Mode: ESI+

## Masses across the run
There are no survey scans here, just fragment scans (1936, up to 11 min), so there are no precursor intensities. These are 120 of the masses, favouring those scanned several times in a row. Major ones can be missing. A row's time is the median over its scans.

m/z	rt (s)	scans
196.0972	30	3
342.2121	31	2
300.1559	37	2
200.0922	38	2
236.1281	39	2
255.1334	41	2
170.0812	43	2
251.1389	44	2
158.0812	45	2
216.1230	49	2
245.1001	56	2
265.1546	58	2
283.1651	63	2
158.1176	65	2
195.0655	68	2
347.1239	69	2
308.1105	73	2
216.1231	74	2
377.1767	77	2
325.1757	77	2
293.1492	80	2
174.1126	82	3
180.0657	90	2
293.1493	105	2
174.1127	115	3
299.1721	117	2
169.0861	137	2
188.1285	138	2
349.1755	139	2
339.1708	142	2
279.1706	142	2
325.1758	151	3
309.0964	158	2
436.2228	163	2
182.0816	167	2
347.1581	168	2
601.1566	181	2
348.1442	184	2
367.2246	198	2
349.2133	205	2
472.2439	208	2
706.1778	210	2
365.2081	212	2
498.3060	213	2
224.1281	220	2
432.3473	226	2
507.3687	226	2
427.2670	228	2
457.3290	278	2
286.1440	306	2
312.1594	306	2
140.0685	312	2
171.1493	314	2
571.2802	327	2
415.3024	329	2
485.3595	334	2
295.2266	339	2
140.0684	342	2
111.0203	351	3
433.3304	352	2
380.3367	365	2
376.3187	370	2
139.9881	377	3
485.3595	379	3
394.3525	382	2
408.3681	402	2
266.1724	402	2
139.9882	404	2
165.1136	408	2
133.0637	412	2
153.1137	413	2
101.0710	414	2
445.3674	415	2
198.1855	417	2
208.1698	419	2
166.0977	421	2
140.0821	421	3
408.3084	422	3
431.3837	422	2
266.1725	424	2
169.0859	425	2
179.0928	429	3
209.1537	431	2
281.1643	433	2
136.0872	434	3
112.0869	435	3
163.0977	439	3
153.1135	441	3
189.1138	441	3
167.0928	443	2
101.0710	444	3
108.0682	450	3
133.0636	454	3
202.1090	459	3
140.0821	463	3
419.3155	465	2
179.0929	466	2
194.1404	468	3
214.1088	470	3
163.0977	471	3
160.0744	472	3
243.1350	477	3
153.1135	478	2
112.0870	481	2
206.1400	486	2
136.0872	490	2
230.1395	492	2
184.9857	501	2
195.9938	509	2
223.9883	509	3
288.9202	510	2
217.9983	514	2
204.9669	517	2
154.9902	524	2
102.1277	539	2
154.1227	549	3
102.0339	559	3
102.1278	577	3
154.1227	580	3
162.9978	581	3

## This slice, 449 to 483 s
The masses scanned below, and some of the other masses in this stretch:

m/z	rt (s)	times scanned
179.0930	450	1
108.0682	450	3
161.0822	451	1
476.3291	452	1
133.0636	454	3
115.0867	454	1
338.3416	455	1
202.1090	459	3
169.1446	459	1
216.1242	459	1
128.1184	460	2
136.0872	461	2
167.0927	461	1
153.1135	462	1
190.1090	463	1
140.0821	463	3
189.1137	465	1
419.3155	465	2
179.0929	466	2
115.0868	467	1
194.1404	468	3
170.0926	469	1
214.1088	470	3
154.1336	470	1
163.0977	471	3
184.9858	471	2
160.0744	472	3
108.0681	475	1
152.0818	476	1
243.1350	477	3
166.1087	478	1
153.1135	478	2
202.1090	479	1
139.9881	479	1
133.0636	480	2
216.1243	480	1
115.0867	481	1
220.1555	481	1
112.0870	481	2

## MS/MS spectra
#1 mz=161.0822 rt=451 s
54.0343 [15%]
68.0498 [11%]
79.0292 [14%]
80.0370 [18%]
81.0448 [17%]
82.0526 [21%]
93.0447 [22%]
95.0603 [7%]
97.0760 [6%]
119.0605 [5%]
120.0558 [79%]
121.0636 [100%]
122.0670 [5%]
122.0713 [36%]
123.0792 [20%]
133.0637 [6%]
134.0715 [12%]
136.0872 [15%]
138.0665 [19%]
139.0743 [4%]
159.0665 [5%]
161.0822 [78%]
Ion formula C8H9N4+; adduct and structure open. Confidence 1.00.
Fragment ions:
  54.0343: C3H4N+
  68.0498: C4H6N+ loss of C4H3N3
  79.0292: C4H3N2+ loss of C4H6N2
  80.0370: C4H4N2+•
  81.0448: C4H5N2+ loss of C4H4N2
  93.0447: C5H5N2+ loss of C3H4N2
  95.0603: C5H7N2+ loss of C3H2N2
  119.0605: C7H7N2+ loss of CH2N2
  120.0558: C6H6N3+ loss of C2H3N
  121.0636: C6H7N3+•
  122.0713: C6H8N3+ loss of C2HN
  134.0715: C7H8N3+ loss of HCN
  161.0822: C8H9N4+ (precursor)

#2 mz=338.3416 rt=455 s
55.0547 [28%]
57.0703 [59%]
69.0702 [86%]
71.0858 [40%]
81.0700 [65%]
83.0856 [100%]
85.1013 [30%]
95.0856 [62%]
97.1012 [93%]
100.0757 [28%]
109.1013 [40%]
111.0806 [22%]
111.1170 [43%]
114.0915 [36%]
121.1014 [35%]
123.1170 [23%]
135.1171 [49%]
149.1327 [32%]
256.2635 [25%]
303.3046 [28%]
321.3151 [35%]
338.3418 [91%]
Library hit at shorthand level: FA 22:1 amide | C22H43NO | [M+H]+.
Fragment ions:
  55.0547: C4H7+
  57.0703: C4H9+
  69.0702: C5H9+
  71.0858: C5H11+
  81.0700: C6H9+
  83.0856: C6H11+
  85.1013: C6H13+
  95.0856: C7H11+
  97.1012: C7H13+
  100.0757: C5H10NO+
  109.1013: C8H13+
  111.0806: C7H11O+
  111.1170: C8H15+
  114.0915: C6H12NO+
  121.1014: C9H13+
  123.1170: C9H15+
  135.1171: C10H15+
  149.1327: C11H17+
  303.3046: C22H39+ loss of H2O + NH3
  321.3151: C22H41O+ loss of NH3
  338.3418: C22H44NO+ (precursor)

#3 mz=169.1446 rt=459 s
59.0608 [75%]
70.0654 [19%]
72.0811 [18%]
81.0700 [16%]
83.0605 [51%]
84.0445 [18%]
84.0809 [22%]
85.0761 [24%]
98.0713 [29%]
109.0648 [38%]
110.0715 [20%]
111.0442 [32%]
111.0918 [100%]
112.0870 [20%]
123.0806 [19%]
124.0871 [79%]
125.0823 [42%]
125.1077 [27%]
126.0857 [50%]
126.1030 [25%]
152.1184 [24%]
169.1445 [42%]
Ion C8H17N4+, likely [M+H]+ of C8H16N4; structure open. Confidence 0.81.
Fragment ions:
  59.0608: C2H7N2+
  70.0654: C4H8N+ loss of C4H9N3
  72.0811: C4H10N+ loss of C4H7N3
  81.0700: C6H9+ loss of C2H8N4
  83.0605: C4H7N2+ loss of C4H10N2
  84.0809: C5H10N+ loss of C3H7N3
  85.0761: C4H9N2+ loss of C4H8N2
  98.0713: C4H8N3+ loss of C4H9N
  110.0715: C5H8N3+ loss of C3H9N
  111.0918: C6H11N2+ loss of C2H6N2
  112.0870: C5H10N3+ loss of C3H7N
  124.0871: C6H10N3+ loss of C2H7N
  125.0823: C5H9N4+ loss of C3H8
  125.1077: C7H13N2+ loss of CH4N2
  126.1030: C6H12N3+ loss of C2H5N
  152.1184: C8H14N3+ loss of NH3
  169.1445: C8H17N4+ (precursor)

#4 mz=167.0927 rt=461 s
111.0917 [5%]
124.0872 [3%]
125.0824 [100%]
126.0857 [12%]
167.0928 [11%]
Ion C7H11N4O+, likely [M+H]+ of C7H10N4O; structure open. Confidence 0.95. Likely class: Organonitrogen compounds.
Fragment ions:
  111.0917: C6H11N2+ loss of CN2O
  125.0824: C5H9N4+ loss of C2H2O
  167.0928: C7H11N4O+ (precursor)
Structure candidates for C7H10N4O [M+H]+, most likely first:
  CC(=O)Nc1nc(C)nc(C)n1 (in silico): 0.06
  CC(=O)Nc1nnc(C)c(C)n1 (in silico): 0.05
  N-[6-(methylamino)pyrimidin-4-yl]acetamide, CNc1cc(NC(C)=O)ncn1: 0.04
  not listed: 0.85

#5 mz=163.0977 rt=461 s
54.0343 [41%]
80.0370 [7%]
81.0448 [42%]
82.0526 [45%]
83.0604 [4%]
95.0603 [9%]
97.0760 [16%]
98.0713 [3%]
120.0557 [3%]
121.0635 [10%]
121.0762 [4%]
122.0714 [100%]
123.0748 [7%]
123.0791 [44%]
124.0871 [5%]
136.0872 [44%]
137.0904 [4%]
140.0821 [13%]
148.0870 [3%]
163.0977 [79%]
Ion formula C8H11N4+; adduct and structure open. Confidence 1.00.
Fragment ions:
  54.0343: C3H4N+
  81.0448: C4H5N2+ loss of C4H6N2
  83.0604: C4H7N2+ loss of C4H4N2
  95.0603: C5H7N2+ loss of C3H4N2
  97.0760: C5H9N2+ loss of C3H2N2
  121.0635: C6H7N3+•
  121.0762: C7H9N2+ loss of CH2N2
  122.0714: C6H8N3+ loss of C2H3N
  123.0791: C6H9N3+•
  124.0871: C6H10N3+ loss of C2HN
  136.0872: C7H10N3+ loss of HCN
  163.0977: C8H11N4+ (precursor)

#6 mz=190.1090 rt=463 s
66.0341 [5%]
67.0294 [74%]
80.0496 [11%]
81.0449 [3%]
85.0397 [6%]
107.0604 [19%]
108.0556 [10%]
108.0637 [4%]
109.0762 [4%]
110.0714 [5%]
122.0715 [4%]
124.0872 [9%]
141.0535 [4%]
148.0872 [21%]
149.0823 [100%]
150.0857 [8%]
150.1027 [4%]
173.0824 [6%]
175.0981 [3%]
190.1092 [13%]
Ion formula C9H12N5+; adduct and structure open. Confidence 0.99.
Fragment ions:
  66.0341: C4H4N+
  67.0294: C3H3N2+
  80.0496: C5H6N+
  107.0604: C6H7N2+ loss of C3H5N3
  108.0556: C5H6N3+ loss of C4H6N2
  110.0714: C5H8N3+ loss of C4H4N2
  124.0872: C6H10N3+ loss of C3H2N2
  148.0872: C8H10N3+ loss of CH2N2
  149.0823: C7H9N4+ loss of C2H3N
  150.1027: C8H12N3+ loss of CN2
  173.0824: C9H9N4+ loss of NH3
  190.1092: C9H12N5+ (precursor)

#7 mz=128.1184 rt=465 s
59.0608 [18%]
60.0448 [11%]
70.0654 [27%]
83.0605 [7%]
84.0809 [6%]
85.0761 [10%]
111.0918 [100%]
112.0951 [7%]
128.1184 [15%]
Ion formula C6H14N3+; adduct and structure open. Confidence 1.00.
Fragment ions:
  59.0608: C2H7N2+ loss of C4H7N
  70.0654: C4H8N+ loss of C2H6N2
  83.0605: C4H7N2+ loss of C2H7N
  84.0809: C5H10N+ loss of CH4N2
  85.0761: C4H9N2+ loss of C2H5N
  111.0918: C6H11N2+ loss of NH3
  128.1184: C6H14N3+ (precursor)
Structure candidates for C6H13N3 [M+H]+, most likely first:
  2-(2-methyl-4,5-dihydroimidazol-1-yl)ethanamine, CC1=NCCN1CCN: 0.10
  not listed: 0.90

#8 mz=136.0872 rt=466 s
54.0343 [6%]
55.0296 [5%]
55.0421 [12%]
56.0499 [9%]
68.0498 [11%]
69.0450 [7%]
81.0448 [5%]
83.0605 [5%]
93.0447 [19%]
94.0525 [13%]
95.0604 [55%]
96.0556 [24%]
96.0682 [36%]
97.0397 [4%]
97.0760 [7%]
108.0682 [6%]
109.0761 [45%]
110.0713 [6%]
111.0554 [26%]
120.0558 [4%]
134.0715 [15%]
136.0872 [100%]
Ion formula C7H10N3+; adduct and structure open. Confidence 0.94.
Fragment ions:
  54.0343: C3H4N+ loss of C4H6N2
  55.0296: C2H3N2+ loss of C5H7N
  56.0499: C3H6N+ loss of C4H4N2
  68.0498: C4H6N+ loss of C3H4N2
  69.0450: C3H5N2+ loss of C4H5N
  81.0448: C4H5N2+ loss of C3H5N
  83.0605: C4H7N2+ loss of C3H3N
  93.0447: C5H5N2+ loss of C2H5N
  94.0525: C5H6N2+•
  95.0604: C5H7N2+ loss of C2H3N
  96.0556: C4H6N3+ loss of C3H4
  97.0760: C5H9N2+ loss of C2HN
  108.0682: C6H8N2+•
  109.0761: C6H9N2+ loss of HCN
  110.0713: C5H8N3+ loss of C2H2
  120.0558: C6H6N3+ loss of CH4
  136.0872: C7H10N3+ (precursor)

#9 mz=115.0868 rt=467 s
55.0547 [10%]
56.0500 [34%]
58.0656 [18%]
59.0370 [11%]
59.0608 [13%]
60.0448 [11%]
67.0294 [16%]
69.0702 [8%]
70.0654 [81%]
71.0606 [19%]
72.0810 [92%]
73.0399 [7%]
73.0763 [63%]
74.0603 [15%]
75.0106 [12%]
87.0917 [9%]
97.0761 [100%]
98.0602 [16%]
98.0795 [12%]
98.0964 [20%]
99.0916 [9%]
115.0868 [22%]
Ion C5H11N2O+, likely [M+H]+ of C5H10N2O; structure open. Confidence 0.91.
Fragment ions:
  55.0547: C4H7+ loss of CH4N2O
  56.0500: C3H6N+ loss of C2H5NO
  58.0656: C3H8N+ loss of C2H3NO
  59.0608: C2H7N2+ loss of C3H4O
  60.0448: C2H6NO+ loss of C3H5N
  67.0294: C3H3N2+
  70.0654: C4H8N+ loss of CH3NO
  71.0606: C3H7N2+ loss of C2H4O
  72.0810: C4H10N+ loss of HNCO
  73.0399: C2H5N2O+ loss of C3H6
  73.0763: C3H9N2+ loss of C2H2O
  74.0603: C3H8NO+ loss of C2H3N
  87.0917: C4H11N2+ loss of CO
  97.0761: C5H9N2+ loss of H2O
  98.0602: C5H8NO+ loss of NH3
  115.0868: C5H11N2O+ (precursor)

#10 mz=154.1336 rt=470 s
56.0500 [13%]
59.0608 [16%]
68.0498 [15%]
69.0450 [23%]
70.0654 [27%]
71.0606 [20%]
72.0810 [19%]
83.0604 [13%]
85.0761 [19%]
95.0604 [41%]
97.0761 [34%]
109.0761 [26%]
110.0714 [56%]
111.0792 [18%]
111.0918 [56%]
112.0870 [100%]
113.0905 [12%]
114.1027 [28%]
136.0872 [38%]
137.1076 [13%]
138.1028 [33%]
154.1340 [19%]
Ion formula C8H16N3+; adduct and structure open. Confidence 1.00.
Fragment ions:
  56.0500: C3H6N+ loss of C5H10N2
  59.0608: C2H7N2+ loss of C6H9N
  68.0498: C4H6N+ loss of C4H10N2
  69.0450: C3H5N2+ loss of C5H11N
  70.0654: C4H8N+ loss of C4H8N2
  71.0606: C3H7N2+ loss of C5H9N
  72.0810: C4H10N+ loss of C4H6N2
  83.0604: C4H7N2+ loss of C4H9N
  85.0761: C4H9N2+ loss of C4H7N
  95.0604: C5H7N2+ loss of C3H9N
  97.0761: C5H9N2+ loss of C3H7N
  109.0761: C6H9N2+ loss of C2H7N
  110.0714: C5H8N3+ loss of C3H8
  111.0918: C6H11N2+ loss of C2H5N
  112.0870: C5H10N3+ loss of C3H6
  114.1027: C5H12N3+ loss of C3H4
  137.1076: C8H13N2+ loss of NH3
  138.1028: C7H12N3+ loss of CH4
  154.1340: C8H16N3+ (precursor)

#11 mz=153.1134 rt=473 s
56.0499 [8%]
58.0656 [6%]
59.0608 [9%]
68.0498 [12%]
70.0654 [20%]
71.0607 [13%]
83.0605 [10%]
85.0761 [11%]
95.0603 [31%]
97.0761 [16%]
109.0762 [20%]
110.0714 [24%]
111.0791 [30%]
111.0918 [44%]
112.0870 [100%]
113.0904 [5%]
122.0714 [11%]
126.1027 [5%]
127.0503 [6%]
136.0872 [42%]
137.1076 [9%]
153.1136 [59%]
Ion formula C7H13N4+; adduct and structure open. Confidence 0.99.
Fragment ions:
  56.0499: C3H6N+ loss of C4H7N3
  58.0656: C3H8N+ loss of C4H5N3
  59.0608: C2H7N2+ loss of C5H6N2
  68.0498: C4H6N+ loss of C3H7N3
  70.0654: C4H8N+ loss of C3H5N3
  71.0607: C3H7N2+ loss of C4H6N2
  83.0605: C4H7N2+ loss of C3H6N2
  85.0761: C4H9N2+ loss of C3H4N2
  95.0603: C5H7N2+ loss of C2H6N2
  97.0761: C5H9N2+ loss of C2H4N2
  109.0762: C6H9N2+ loss of CH4N2
  110.0714: C5H8N3+ loss of C2H5N
  111.0918: C6H11N2+ loss of CH2N2
  112.0870: C5H10N3+ loss of C2H3N
  122.0714: C6H8N3+ loss of CH5N
  126.1027: C6H12N3+ loss of HCN
  136.0872: C7H10N3+ loss of NH3
  153.1136: C7H13N4+ (precursor)

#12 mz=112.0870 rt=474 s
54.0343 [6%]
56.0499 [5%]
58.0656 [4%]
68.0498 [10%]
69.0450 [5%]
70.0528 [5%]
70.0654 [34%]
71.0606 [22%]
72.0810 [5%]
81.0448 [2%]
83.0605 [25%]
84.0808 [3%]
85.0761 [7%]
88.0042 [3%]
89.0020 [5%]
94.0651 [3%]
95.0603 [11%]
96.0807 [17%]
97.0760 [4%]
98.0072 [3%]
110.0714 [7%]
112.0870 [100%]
Ion formula C5H10N3+; adduct and structure open. Confidence 1.00.
Fragment ions:
  54.0343: C3H4N+ loss of C2H6N2
  56.0499: C3H6N+ loss of C2H4N2
  58.0656: C3H8N+ loss of C2H2N2
  68.0498: C4H6N+ loss of CH4N2
  69.0450: C3H5N2+ loss of C2H5N
  70.0654: C4H8N+ loss of CH2N2
  71.0606: C3H7N2+ loss of C2H3N
  72.0810: C4H10N+ loss of CN2
  81.0448: C4H5N2+ loss of CH5N
  83.0605: C4H7N2+ loss of CH3N
  85.0761: C4H9N2+ loss of HCN
  95.0603: C5H7N2+ loss of NH3
  112.0870: C5H10N3+ (precursor)

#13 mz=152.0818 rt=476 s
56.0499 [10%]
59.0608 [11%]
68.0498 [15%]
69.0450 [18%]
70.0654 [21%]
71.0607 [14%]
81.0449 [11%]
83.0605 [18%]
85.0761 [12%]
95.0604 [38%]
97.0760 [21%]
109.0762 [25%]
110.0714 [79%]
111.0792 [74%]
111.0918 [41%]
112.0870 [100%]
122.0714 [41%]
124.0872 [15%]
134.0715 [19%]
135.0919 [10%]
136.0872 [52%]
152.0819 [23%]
Ion formula C7H10N3O+; adduct and structure open. Confidence 1.00.
Fragment ions:
  56.0499: C3H6N+ loss of C4H4N2O
  59.0608: C2H7N2+ loss of C5H3NO
  68.0498: C4H6N+ loss of C3H4N2O
  69.0450: C3H5N2+ loss of C4H5NO
  70.0654: C4H8N+ loss of C3H2N2O
  71.0607: C3H7N2+ loss of C4H3NO
  81.0449: C4H5N2+ loss of C3H5NO
  83.0605: C4H7N2+ loss of C3H3NO
  85.0761: C4H9N2+ loss of C3HNO
  95.0604: C5H7N2+ loss of C2H3NO
  97.0760: C5H9N2+ loss of C2HNO
  109.0762: C6H9N2+ loss of HNCO
  110.0714: C5H8N3+ loss of C2H2O
  122.0714: C6H8N3+ loss of CH2O
  124.0872: C6H10N3+ loss of CO
  134.0715: C7H8N3+ loss of H2O
  152.0819: C7H10N3O+ (precursor)

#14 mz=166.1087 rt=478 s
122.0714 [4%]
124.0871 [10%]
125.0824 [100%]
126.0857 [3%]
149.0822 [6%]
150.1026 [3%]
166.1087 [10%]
Ion formula C7H12N5+; adduct and structure open. Confidence 1.00.
Fragment ions:
  124.0871: C6H10N3+ loss of CH2N2
  125.0824: C5H9N4+ loss of C2H3N
  149.0822: C7H9N4+ loss of NH3
  166.1087: C7H12N5+ (precursor)

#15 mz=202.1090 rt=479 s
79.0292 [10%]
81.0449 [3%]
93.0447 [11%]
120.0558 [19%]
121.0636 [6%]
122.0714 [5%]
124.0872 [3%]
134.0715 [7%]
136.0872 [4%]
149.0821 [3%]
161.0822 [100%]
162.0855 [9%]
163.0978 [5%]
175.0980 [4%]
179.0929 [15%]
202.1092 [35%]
Ion formula C10H12N5+; adduct and structure open. Confidence 0.99.
Fragment ions:
  79.0292: C4H3N2+
  93.0447: C5H5N2+
  120.0558: C6H6N3+ loss of C4H6N2
  122.0714: C6H8N3+ loss of C4H4N2
  134.0715: C7H8N3+ loss of C3H4N2
  161.0822: C8H9N4+ loss of C2H3N
  163.0978: C8H11N4+ loss of C2HN
  175.0980: C9H11N4+ loss of HCN
  202.1092: C10H12N5+ (precursor)

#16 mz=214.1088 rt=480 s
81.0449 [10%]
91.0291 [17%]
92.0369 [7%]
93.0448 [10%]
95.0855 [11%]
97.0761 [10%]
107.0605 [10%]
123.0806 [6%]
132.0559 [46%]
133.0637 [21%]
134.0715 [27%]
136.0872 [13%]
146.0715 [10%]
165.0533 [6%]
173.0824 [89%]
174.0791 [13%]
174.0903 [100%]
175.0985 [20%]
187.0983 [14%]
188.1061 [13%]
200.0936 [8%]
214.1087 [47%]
Ion formula C11H12N5+; adduct and structure open. Confidence 0.96.
Fragment ions:
  81.0449: C4H5N2+
  91.0291: C5H3N2+
  93.0448: C5H5N2+
  97.0761: C5H9N2+
  107.0605: C6H7N2+
  132.0559: C7H6N3+ loss of C4H6N2
  133.0637: C7H7N3+•
  134.0715: C7H8N3+ loss of C4H4N2
  136.0872: C7H10N3+ loss of C4H2N2
  146.0715: C8H8N3+ loss of C3H4N2
  173.0824: C9H9N4+ loss of C2H3N
  174.0903: C9H10N4+•
  175.0985: C9H11N4+ loss of C2HN
  187.0983: C10H11N4+ loss of HCN
  188.1061: C10H12N4+•
  200.0936: C10H10N5+ loss of CH2
  214.1087: C11H12N5+ (precursor)

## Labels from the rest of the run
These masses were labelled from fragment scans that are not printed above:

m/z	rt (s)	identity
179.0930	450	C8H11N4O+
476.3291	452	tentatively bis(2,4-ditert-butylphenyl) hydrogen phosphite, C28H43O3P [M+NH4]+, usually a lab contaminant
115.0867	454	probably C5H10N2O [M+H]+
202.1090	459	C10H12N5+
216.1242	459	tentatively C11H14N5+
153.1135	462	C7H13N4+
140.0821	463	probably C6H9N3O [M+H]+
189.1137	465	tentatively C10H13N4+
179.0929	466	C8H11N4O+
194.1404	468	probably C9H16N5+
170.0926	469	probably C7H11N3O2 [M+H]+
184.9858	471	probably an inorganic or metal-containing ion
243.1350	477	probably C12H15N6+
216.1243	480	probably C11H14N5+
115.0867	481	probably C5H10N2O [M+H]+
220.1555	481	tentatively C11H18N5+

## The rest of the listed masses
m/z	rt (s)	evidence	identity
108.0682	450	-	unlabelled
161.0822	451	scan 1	C8H9N4+
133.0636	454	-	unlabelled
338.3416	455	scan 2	putatively FA 22:1 amide, C22H43NO [M+H]+, usually a lab contaminant
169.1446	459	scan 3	probably C8H16N4 [M+H]+
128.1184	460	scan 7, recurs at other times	C6H14N3+ (perhaps background, or a peak's tail)
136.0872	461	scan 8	C7H10N3+
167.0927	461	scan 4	probably C7H10N4O [M+H]+
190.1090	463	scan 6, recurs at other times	C9H12N5+ (perhaps background, or a peak's tail)
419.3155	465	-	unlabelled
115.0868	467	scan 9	probably C5H10N2O [M+H]+
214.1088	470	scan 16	C11H12N5+
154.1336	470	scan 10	C8H16N3+
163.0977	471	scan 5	C8H11N4+
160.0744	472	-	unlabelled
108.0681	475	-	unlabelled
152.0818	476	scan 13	C7H10N3O+
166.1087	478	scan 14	C7H12N5+
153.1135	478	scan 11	C7H13N4+
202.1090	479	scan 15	C10H12N5+
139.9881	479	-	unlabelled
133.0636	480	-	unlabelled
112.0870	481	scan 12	C5H10N3+